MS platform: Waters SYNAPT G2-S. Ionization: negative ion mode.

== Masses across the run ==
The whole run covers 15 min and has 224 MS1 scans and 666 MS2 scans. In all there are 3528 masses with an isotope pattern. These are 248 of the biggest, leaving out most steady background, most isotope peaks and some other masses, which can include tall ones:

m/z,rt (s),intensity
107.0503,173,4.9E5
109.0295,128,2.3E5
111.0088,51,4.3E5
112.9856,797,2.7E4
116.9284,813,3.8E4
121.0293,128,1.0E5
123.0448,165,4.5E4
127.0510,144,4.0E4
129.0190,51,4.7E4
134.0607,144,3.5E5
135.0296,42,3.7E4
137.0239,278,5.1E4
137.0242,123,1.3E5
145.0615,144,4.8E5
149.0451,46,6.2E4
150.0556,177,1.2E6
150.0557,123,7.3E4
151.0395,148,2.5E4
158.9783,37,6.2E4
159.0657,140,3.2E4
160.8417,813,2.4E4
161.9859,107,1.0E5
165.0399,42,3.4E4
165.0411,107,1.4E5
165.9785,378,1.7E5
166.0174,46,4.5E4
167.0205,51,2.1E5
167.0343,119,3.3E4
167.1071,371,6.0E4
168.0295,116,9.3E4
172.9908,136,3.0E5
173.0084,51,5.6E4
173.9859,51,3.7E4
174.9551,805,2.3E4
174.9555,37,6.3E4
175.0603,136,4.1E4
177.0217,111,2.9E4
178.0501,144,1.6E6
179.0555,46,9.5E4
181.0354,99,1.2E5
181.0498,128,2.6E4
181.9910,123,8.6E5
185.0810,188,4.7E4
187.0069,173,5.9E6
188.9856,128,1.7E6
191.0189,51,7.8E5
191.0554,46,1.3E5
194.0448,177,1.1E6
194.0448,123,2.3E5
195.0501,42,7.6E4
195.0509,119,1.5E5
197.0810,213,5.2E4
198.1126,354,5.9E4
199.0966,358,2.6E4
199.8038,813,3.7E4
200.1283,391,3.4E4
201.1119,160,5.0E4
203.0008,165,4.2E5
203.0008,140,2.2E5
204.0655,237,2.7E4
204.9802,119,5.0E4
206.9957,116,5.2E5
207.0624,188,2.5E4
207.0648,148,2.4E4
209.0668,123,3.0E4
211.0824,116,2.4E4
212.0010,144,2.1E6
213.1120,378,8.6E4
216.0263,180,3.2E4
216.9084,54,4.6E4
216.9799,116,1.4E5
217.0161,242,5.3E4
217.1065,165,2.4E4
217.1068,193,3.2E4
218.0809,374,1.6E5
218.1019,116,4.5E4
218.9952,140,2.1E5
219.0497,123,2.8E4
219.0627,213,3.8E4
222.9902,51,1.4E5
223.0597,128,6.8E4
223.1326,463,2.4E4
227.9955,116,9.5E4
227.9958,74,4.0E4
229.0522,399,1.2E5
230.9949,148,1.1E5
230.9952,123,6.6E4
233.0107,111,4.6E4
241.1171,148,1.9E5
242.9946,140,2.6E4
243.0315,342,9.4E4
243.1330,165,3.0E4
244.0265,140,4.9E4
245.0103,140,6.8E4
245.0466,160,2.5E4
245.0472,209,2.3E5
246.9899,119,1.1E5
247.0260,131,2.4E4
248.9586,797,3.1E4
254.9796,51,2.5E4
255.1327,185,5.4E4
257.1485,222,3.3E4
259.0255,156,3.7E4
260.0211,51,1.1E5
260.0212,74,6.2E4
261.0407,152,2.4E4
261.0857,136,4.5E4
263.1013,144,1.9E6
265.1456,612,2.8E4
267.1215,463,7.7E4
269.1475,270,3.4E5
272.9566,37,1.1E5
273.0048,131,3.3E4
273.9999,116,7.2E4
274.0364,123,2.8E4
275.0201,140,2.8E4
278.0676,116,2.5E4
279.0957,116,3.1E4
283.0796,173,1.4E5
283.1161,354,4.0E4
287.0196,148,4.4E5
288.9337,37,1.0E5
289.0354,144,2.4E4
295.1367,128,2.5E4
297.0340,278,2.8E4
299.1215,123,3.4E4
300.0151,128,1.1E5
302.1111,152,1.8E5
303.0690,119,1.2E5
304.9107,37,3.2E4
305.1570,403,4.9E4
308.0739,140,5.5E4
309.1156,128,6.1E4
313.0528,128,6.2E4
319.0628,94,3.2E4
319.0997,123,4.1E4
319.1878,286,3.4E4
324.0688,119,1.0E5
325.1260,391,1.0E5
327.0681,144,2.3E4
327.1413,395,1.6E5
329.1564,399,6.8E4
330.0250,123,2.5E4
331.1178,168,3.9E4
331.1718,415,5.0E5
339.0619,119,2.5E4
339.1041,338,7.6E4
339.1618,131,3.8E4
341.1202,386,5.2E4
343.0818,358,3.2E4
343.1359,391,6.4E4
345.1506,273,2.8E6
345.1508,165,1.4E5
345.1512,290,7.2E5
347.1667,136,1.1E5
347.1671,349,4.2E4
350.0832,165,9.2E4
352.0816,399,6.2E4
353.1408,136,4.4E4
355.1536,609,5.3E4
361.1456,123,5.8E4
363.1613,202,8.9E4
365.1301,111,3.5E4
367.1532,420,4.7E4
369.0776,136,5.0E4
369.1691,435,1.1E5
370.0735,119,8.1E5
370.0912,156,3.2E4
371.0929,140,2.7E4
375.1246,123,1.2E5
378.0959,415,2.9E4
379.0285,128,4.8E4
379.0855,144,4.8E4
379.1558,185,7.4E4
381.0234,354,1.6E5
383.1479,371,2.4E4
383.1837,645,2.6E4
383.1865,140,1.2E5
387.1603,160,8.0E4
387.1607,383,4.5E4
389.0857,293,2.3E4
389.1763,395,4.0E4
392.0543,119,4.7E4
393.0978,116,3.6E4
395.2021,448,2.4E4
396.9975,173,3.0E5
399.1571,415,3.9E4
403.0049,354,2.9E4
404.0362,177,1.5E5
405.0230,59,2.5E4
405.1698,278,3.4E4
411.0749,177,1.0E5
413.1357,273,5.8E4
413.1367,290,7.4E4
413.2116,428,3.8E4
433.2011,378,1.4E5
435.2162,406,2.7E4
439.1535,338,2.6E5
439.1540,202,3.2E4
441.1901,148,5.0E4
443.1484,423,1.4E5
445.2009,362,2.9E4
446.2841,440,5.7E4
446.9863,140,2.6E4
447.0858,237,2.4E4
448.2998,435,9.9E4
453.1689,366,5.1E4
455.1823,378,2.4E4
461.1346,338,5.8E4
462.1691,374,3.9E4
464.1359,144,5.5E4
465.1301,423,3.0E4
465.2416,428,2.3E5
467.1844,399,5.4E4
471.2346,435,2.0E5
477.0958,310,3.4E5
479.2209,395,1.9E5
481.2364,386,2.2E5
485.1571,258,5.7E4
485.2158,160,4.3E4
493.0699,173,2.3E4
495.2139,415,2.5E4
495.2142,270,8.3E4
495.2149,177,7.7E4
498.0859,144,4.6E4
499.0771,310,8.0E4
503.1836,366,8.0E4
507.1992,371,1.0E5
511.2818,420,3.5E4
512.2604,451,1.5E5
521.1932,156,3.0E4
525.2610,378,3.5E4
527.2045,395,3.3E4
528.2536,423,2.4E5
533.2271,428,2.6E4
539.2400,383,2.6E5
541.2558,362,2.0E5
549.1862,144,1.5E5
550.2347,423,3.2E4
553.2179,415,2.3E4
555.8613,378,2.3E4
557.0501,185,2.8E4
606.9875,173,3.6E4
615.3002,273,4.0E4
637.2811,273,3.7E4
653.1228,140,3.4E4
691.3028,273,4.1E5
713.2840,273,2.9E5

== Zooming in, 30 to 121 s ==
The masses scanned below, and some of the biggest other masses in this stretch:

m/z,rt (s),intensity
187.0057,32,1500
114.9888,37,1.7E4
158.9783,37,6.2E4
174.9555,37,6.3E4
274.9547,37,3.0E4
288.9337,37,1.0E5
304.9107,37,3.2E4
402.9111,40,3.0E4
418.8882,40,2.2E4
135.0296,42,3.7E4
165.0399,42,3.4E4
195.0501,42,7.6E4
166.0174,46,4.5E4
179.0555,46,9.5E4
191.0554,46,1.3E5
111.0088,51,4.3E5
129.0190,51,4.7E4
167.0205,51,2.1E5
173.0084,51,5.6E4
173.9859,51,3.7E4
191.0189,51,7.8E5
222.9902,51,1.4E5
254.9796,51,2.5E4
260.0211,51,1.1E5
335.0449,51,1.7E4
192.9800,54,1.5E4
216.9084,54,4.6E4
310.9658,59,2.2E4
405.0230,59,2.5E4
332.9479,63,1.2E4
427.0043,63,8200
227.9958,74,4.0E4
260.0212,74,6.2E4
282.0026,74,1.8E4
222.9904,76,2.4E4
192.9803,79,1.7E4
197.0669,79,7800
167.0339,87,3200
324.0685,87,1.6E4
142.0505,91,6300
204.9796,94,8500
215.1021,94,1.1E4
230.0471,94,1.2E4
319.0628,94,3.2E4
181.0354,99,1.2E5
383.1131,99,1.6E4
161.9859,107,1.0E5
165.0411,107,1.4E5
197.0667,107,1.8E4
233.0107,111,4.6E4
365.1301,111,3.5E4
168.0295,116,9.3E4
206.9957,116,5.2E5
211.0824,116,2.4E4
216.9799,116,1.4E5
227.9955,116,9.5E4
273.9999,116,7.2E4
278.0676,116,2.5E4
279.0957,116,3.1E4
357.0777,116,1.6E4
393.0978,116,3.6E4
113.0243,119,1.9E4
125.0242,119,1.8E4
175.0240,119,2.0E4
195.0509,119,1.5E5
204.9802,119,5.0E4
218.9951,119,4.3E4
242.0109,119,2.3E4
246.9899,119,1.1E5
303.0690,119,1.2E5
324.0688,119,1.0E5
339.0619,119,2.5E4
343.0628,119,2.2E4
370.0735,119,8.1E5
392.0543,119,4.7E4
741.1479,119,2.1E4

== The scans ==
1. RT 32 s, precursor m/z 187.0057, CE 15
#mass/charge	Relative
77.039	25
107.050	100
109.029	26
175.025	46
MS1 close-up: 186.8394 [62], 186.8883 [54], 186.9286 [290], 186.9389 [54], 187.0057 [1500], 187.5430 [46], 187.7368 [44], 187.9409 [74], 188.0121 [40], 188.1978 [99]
Tentative composition C7H7O4S-. Estimated probability 0.54.
Annotated peaks:
  109.029 = C6H5O2- loss of CH2O2S
  107.050 = C7H7O- loss of SO3
  77.039 = C6H5- loss of CH2O4S
Possible structures for C7H8O4S [M-H]- (probability):
  0.36 p-Cresol sulfate, Cc1ccc(OS(=O)(=O)O)cc1
  0.64 none of these

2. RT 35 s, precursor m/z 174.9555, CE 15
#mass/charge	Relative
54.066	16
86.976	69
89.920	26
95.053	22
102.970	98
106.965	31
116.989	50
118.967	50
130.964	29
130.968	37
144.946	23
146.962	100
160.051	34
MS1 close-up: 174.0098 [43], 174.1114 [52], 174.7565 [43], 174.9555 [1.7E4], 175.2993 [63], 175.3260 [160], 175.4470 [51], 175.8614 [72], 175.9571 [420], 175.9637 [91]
Reads as inorganic or metal-containing ion. A better scan would help confirm this. Estimated probability 0.78.

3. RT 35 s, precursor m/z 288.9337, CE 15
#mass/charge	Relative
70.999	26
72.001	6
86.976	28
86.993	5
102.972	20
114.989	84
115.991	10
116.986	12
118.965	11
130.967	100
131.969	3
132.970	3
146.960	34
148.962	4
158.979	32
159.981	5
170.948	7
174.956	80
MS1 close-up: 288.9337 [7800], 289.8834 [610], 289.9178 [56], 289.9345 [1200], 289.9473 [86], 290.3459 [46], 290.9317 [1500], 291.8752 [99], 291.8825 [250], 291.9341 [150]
Reads as inorganic or metal-containing ion. Estimated probability 0.80.

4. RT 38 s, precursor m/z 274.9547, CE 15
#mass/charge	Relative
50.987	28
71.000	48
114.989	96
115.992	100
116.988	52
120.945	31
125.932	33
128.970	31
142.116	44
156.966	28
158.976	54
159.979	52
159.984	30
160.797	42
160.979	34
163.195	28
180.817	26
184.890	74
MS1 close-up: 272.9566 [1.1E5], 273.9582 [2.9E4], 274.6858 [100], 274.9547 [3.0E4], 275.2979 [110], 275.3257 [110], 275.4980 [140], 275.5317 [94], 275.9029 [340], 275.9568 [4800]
Reads as inorganic or metal-containing ion. A better scan would help confirm this. Estimated probability 0.78.

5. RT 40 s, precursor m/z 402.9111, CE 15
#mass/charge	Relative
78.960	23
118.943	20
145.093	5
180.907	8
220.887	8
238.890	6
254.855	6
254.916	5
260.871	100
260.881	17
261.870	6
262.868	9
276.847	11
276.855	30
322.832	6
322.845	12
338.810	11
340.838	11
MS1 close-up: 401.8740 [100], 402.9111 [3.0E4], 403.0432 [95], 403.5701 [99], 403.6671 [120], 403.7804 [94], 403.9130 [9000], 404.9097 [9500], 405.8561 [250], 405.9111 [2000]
Reads as inorganic or metal-containing ion. A better scan would help confirm this. Estimated probability 0.78.

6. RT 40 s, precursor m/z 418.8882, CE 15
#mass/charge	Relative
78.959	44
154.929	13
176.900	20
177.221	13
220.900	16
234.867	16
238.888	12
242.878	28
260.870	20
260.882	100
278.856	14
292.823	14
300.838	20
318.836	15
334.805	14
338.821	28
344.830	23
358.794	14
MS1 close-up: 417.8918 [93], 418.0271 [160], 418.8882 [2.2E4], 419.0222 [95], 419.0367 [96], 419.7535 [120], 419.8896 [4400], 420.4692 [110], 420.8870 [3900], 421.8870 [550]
Reads as inorganic or metal-containing ion. A better scan would help confirm this. Estimated probability 0.77.

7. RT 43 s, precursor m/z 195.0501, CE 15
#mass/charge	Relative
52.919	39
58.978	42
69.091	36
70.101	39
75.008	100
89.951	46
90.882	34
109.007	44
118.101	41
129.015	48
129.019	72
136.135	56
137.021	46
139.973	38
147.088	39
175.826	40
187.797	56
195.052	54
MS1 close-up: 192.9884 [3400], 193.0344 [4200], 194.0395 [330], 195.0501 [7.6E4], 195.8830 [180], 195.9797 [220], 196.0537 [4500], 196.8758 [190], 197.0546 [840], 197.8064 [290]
Ion formula C6H11O7-; adduct and structure open. A better scan would help confirm this. Much of the strong signal is not assigned to this ion.

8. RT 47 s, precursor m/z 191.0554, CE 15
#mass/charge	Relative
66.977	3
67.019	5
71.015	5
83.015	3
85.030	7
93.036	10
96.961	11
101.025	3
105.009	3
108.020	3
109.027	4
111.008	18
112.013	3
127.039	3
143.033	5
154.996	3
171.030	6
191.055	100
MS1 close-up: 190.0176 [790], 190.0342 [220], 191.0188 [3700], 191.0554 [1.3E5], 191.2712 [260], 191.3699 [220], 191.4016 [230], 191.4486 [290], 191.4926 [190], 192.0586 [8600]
Tentative composition C7H11O6-. Estimated probability 0.86.
Annotated peaks:
  191.055 = precursor
  111.008 = C5H3O3-
  101.025 = C4H5O3- loss of C3H6O3
  93.036 = C6H5O-
  85.030 = C4H5O2- loss of C3H6O4
  83.015 = C4H3O2- loss of C3H8O4
  71.015 = C3H3O2- loss of C4H8O4
  67.019 = C4H3O- loss of C3H8O5
Possible structures for C7H12O6 [M-H]- (probability):
  0.35 Quinic acid, O=C(O)C1(O)CC(O)C(O)C(O)C1
  0.08 1-hydroperoxy-3,4,5-trihydroxycyclohexane-1-carbaldehyde, O=CC1(OO)CC(O)C(O)C(O)C1
  0.03 3,4,5-trihydroxy-6-(hydroxymethyl)oxane-2-carbaldehyde, O=CC1OC(CO)C(O)C(O)C1O
  0.54 none of these

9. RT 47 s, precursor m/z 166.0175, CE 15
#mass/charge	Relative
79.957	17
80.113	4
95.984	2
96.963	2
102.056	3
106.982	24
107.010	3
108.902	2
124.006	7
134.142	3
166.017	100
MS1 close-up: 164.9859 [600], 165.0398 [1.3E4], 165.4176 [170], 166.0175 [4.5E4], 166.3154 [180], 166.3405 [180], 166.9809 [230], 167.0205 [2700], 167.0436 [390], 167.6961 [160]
Ion formula C4H8NO4S-; adduct and structure open. A better scan would help confirm this.

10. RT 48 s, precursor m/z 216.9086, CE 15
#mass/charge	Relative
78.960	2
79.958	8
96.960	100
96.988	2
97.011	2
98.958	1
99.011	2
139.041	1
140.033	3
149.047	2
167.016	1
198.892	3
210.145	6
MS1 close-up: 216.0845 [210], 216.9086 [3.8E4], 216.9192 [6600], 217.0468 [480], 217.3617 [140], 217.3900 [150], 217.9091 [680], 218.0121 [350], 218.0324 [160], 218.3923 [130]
Reads as inorganic or metal-containing ion. A better scan would help confirm this. Estimated probability 0.78.

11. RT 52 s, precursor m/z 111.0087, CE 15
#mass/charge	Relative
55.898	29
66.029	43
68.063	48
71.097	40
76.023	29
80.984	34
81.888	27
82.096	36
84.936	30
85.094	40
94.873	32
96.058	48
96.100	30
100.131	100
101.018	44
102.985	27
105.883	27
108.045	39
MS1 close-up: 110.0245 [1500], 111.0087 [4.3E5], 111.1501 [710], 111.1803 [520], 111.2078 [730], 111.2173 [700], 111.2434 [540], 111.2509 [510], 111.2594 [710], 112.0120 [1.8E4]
Tentative composition C5H3O3-. Possibly formed in the source. Much of the strong signal is not assigned to this ion.

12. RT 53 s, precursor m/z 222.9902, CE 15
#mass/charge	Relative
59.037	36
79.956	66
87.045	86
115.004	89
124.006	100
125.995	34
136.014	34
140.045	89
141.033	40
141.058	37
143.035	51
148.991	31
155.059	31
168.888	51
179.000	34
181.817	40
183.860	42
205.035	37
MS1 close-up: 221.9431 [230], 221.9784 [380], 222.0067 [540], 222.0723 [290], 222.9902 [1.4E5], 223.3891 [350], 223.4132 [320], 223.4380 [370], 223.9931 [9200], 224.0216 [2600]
Ion formula C6H7O7S-; adduct and structure open. A better scan would help confirm this. Much of the strong signal is not assigned to this ion.

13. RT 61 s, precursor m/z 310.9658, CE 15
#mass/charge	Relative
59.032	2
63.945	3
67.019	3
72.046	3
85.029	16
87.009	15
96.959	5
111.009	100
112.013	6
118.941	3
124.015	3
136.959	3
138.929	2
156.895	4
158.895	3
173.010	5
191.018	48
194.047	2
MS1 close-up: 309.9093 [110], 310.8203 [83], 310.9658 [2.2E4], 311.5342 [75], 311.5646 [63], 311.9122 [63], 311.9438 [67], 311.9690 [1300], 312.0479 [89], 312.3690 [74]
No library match. Candidate ion formulas, none certain: C7H7N2O8S2- 0.09.

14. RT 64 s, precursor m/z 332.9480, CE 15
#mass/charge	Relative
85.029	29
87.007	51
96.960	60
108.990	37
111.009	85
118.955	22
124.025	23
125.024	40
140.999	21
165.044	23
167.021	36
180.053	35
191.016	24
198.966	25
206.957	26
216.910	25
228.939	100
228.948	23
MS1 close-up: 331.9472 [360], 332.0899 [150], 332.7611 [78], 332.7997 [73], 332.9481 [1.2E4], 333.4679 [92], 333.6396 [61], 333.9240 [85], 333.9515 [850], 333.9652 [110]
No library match. No confident formula.

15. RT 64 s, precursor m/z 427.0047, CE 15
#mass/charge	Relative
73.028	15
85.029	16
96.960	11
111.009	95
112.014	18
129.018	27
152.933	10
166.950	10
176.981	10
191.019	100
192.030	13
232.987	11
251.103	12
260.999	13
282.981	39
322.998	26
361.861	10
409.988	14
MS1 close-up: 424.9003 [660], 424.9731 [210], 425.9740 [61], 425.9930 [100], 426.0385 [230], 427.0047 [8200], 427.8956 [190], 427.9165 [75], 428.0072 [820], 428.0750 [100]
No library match. No confident formula.

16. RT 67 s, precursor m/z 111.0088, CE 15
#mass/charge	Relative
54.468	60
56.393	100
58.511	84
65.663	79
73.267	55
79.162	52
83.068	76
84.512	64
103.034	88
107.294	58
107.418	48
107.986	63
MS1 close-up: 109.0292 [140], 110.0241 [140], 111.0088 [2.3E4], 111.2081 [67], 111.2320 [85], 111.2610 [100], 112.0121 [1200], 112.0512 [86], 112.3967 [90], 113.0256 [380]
Ion formula C5H3O3-; adduct and structure open. Much of the strong signal is not assigned to this ion.

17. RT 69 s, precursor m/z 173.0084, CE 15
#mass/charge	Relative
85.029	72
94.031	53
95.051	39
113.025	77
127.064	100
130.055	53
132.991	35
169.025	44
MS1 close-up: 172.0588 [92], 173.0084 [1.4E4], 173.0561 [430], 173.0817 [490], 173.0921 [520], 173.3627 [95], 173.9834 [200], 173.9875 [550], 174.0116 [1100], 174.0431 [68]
Tentative composition C6H5O6-. Much of the strong signal is not assigned to this ion.

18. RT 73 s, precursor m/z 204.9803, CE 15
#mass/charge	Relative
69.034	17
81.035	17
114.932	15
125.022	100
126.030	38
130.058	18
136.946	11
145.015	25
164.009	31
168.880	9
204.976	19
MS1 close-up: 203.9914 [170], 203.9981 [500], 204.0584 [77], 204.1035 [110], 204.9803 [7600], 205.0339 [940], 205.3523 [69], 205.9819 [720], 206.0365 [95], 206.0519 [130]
Ion formula C6H5O6S-; adduct and structure open. A better scan would help confirm this. Much of the strong signal is not assigned to this ion.

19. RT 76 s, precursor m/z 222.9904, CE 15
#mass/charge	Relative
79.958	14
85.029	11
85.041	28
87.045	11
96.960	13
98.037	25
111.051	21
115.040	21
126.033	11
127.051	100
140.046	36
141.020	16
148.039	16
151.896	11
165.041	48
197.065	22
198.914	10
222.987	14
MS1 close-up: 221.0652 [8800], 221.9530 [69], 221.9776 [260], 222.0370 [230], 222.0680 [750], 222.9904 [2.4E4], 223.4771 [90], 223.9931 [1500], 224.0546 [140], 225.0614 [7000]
Tentative composition C6H7O7S-. A better scan would help confirm this. Much of the strong signal is not assigned to this ion.

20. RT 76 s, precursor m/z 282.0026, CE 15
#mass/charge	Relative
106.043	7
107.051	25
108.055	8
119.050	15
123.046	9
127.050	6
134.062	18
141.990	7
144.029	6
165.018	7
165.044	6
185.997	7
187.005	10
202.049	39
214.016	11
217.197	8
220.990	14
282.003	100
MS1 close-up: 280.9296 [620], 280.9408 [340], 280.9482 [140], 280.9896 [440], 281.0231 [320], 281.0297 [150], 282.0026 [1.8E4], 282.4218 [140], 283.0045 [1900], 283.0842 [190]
[M+Na-2H]- of C9H11NO6S; best candidate, uncertain: tyrosine O-sulfate, NC(Cc1ccc(OS(=O)(=O)O)cc1)C(=O)O. Estimated probability 0.67. Class: Carboxylic acids and derivatives. This ion alone may not settle the call.
Annotated peaks:
  282.003 = precursor
  220.990 = C8H6NaO4S- loss of CH3NO2
  202.049 = C9H9NNaO3- loss of SO3
  165.018 = C6H6NaO4- loss of C3H3NO2S
  134.062 = C8H8NO- loss of CHNaO5S
  123.046 = C7H7O2- loss of C2H2NNaO4S
  119.050 = C8H7O- loss of CH2NNaO5S
  107.051 = C7H7O- loss of C2H2NNaO5S

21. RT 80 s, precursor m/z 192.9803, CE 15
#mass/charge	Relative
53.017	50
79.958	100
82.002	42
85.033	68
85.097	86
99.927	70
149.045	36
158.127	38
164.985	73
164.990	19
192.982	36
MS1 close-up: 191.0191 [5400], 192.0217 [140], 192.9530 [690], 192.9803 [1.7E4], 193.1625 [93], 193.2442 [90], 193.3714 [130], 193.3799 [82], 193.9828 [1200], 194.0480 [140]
Ion formula C5H5O6S-; adduct and structure open. A better scan would help confirm this. Much of the strong signal is not assigned to this ion.

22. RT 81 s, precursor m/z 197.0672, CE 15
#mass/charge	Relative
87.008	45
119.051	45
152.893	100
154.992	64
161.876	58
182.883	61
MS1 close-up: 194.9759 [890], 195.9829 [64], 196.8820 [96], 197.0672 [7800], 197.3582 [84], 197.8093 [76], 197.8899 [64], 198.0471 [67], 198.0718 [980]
Ion formula C7H9N4O3-; adduct and structure open. Possibly formed in the source. Much of the strong signal is not assigned to this ion.

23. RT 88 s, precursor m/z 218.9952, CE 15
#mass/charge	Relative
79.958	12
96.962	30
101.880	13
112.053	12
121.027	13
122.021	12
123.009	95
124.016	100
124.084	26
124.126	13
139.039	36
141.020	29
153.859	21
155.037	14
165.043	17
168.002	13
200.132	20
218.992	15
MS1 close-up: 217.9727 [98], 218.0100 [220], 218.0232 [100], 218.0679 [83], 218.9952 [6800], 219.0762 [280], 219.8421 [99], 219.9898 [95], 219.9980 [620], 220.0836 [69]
C7H7O6S-; most likely C7H8O6S as [M-H]-. No structure assigned. A better scan would help confirm this. Estimated probability 0.92.
Annotated peaks:
  141.020 = C6H5O4- loss of CH2O2S
  139.039 = C7H7O3- loss of SO3
  96.962 = HO4S- loss of C7H6O2

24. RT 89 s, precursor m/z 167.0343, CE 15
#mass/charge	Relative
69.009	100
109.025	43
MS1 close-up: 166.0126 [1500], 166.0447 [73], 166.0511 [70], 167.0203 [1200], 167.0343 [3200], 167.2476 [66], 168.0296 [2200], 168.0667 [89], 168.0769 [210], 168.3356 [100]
Ion formula C8H7O4-; adduct and structure open. A better scan would help confirm this. Much of the strong signal is not assigned to this ion.

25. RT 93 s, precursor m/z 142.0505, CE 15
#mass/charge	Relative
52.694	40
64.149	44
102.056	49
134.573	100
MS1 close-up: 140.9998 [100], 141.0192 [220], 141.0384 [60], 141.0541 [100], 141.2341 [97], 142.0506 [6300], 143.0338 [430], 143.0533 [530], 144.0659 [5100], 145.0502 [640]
Ion formula C6H8NO3-; adduct and structure open. A better scan would help confirm this. Much of the strong signal is not assigned to this ion.

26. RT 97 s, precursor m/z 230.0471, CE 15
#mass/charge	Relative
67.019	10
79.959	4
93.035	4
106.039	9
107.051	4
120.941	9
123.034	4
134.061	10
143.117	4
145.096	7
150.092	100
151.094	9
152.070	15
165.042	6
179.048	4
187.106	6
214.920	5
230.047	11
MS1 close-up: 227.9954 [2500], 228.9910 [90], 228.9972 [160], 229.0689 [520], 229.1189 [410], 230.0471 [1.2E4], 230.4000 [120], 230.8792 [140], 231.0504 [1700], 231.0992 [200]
C9H12NO4S-; most likely C9H13NO4S as [M-H]-. No structure assigned. Estimated probability 0.84.
Annotated peaks:
  230.047 = precursor
  150.092 = C9H12NO- loss of SO3
  134.061 = C8H8NO- loss of CH4O3S
  93.035 = C6H5O- loss of C3H7NO3S
  67.019 = C4H3O- loss of C5H9NO3S
Possible structures for C9H13NO4S [M-H]- (probability):
  0.13 CN(C)Cc1cccc(OS(=O)(=O)O)c1 (in silico)
  0.87 none of these

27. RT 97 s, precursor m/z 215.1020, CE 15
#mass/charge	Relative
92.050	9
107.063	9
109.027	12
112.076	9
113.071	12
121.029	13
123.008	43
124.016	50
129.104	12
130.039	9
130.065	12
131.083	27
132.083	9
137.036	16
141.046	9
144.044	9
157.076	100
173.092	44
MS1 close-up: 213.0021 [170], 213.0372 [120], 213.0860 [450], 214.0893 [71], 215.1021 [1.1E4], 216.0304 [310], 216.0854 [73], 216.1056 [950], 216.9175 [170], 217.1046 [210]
[M-H]- of C9H16N2O4; best candidate, uncertain: 2,5-Bis(acetylamino)pentanoic acid, CC(=O)NCCCC(NC(C)=O)C(=O)O. A better scan would help confirm this. Estimated probability 0.50.
Annotated peaks:
  173.092 = C7H13N2O3- loss of C2H2O
  137.036 = C6H5N2O2-
  131.083 = C5H11N2O2- loss of C4H4O2
  129.104 = C6H13N2O- loss of C3H2O3
  121.029 = C7H5O2-
  113.071 = C5H9N2O- loss of C4H6O3
  112.076 = C6H10NO- loss of C3H5NO3
  107.063 = C6H7N2- loss of C3H8O4
  92.050 = C6H6N- loss of C3H9NO4
Possible structures for C9H16N2O4 [M-H]- (probability):
  0.50 2,5-Bis(acetylamino)pentanoic acid, CC(=O)NCCCC(NC(C)=O)C(=O)O
  0.50 none of these

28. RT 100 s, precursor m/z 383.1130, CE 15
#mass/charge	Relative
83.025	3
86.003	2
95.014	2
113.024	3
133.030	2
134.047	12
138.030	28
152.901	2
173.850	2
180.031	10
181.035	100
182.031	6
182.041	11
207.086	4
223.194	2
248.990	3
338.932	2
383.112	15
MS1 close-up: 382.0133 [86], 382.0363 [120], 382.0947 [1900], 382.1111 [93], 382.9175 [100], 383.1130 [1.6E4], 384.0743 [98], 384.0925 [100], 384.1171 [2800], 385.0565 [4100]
Tentative composition C21H19O7-. A better scan would help confirm this. Estimated probability 0.70.
Annotated peaks:
  383.112 = precursor
  181.035 = C5H9O7-

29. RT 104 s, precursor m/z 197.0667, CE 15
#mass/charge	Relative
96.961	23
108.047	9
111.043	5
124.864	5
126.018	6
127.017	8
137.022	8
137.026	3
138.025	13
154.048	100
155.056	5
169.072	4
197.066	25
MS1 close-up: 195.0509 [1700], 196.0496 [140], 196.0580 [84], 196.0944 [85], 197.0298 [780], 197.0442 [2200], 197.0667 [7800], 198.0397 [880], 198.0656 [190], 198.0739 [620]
C7H9N4O3-; most likely C7H10N4O3 as [M-H]-. No structure assigned. A better scan would help confirm this. Estimated probability 0.92.
Annotated peaks:
  197.066 = precursor
  108.047 = C6H6NO- loss of CH3N3O2
Possible structures for C7H10N4O3 [M-H]- (probability):
  0.05 CN(C=O)c1c(N)[nH]c(=O)n(C)c1=O
  0.05 CNc1[nH]c(=O)[nH]c(=O)c1N(C)C=O
  0.04 6-Amino-5-(N-methylformylamino)-1-methyluracil, CN(C=O)c1c(N)n(C)c(=O)[nH]c1=O
  0.03 6-Amino-5-formamido-1,3-dimethyluracil, Cn1c(N)c(NC=O)c(=O)n(C)c1=O
  0.83 none of these

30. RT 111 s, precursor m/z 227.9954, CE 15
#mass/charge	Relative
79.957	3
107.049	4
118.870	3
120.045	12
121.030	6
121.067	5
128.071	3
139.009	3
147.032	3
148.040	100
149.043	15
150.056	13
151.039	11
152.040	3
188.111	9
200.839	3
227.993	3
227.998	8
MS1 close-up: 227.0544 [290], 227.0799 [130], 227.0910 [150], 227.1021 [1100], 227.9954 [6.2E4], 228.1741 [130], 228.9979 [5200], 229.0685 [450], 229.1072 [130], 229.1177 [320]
C8H6NO5S-; most likely C8H7NO5S as [M-H]-. No structure assigned. A better scan would help confirm this. Estimated probability 0.72.
Annotated peaks:
  227.998 = precursor
  148.040 = C8H6NO2- loss of SO3
  121.030 = C7H5O2- loss of CHNO3S
  120.045 = C7H6NO- loss of CO4S

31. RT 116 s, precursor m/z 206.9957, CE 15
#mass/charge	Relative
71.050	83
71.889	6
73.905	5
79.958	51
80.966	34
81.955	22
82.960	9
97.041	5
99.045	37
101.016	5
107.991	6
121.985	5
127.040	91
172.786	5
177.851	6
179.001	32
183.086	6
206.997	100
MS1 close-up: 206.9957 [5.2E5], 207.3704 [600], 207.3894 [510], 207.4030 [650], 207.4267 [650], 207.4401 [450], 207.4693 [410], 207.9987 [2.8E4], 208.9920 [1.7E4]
C6H7O6S-; most likely C6H8O6S as [M-H]-. No structure assigned. Estimated probability 0.93.
Annotated peaks:
  206.997 = precursor
  179.001 = C5H7O5S- loss of CO
  127.040 = C6H7O3- loss of SO3
  99.045 = C5H7O2- loss of CO4S
  80.966 = HO3S- loss of C6H6O3
  71.050 = C4H7O- loss of C2O5S
Possible structures for C6H8O6S [M-H]- (probability):
  0.34 furaneol sulfate, CC1=C(OS(=O)(=O)O)C(=O)C(C)O1
  0.05 4.5-Dimethyl-3-hydroxy-2,5-dihydrofuran-2-one sulfate, CC1=C(OS(=O)(=O)O)C(=O)OC1C
  0.61 none of these

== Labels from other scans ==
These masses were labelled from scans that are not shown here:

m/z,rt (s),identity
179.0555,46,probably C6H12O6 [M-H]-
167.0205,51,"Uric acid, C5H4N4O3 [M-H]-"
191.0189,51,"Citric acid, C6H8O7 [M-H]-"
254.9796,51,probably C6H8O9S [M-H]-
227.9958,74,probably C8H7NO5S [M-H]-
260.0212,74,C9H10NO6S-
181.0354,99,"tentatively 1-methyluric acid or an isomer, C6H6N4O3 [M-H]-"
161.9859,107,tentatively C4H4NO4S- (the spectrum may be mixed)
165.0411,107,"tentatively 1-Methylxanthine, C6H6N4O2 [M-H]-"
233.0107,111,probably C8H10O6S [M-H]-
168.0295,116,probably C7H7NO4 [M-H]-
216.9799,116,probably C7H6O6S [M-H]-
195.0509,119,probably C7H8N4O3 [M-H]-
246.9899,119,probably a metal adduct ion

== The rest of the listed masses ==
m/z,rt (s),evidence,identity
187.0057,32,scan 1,tentatively C7H7O4S-
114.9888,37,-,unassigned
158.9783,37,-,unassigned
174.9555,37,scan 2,probably an inorganic or metal-containing ion
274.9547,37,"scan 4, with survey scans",probably an isotope peak of 272.9566
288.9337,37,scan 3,probably an inorganic or metal-containing ion
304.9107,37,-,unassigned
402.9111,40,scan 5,probably an inorganic or metal-containing ion
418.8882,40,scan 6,probably an inorganic or metal-containing ion
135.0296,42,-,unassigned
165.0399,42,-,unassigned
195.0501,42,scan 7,probably C6H11O7- (the spectrum may be mixed)
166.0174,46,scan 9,probably C4H8NO4S-
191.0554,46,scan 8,tentatively C7H11O6-
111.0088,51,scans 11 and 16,tentatively C5H3O3- (the spectrum may be mixed)
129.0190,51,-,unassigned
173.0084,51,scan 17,tentatively C6H5O6- (the spectrum may be mixed)
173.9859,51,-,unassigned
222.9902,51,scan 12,probably C6H7O7S- (the spectrum may be mixed)
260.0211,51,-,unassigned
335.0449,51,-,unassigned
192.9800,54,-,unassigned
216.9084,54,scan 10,probably an inorganic or metal-containing ion
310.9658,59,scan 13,unassigned
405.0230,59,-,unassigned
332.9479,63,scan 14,unassigned
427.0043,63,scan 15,unassigned
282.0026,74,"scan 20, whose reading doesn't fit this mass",unassigned
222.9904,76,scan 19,tentatively C6H7O7S- (the spectrum may be mixed)
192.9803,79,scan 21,probably C5H5O6S- (the spectrum may be mixed)
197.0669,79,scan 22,probably C7H9N4O3- (the spectrum may be mixed)
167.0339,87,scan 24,probably C8H7O4- (the spectrum may be mixed)
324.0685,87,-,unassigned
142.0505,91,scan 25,probably C6H8NO3- (the spectrum may be mixed)
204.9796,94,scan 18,probably C6H5O6S- (the spectrum may be mixed)
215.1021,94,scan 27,"tentatively 2,5-Bis(acetylamino)pentanoic acid, C9H16N2O4 [M-H]-"
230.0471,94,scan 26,probably C9H13NO4S [M-H]-
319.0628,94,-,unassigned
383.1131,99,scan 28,tentatively C21H19O7-
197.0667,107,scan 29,probably C7H10N4O3 [M-H]-
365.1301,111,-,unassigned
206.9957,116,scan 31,probably C6H8O6S [M-H]-
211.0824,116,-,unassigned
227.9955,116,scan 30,probably C8H7NO5S [M-H]-
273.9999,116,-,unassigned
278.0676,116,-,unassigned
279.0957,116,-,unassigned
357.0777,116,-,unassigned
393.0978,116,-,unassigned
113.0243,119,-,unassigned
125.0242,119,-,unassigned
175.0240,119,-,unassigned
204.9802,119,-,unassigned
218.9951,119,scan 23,probably C7H8O6S [M-H]-
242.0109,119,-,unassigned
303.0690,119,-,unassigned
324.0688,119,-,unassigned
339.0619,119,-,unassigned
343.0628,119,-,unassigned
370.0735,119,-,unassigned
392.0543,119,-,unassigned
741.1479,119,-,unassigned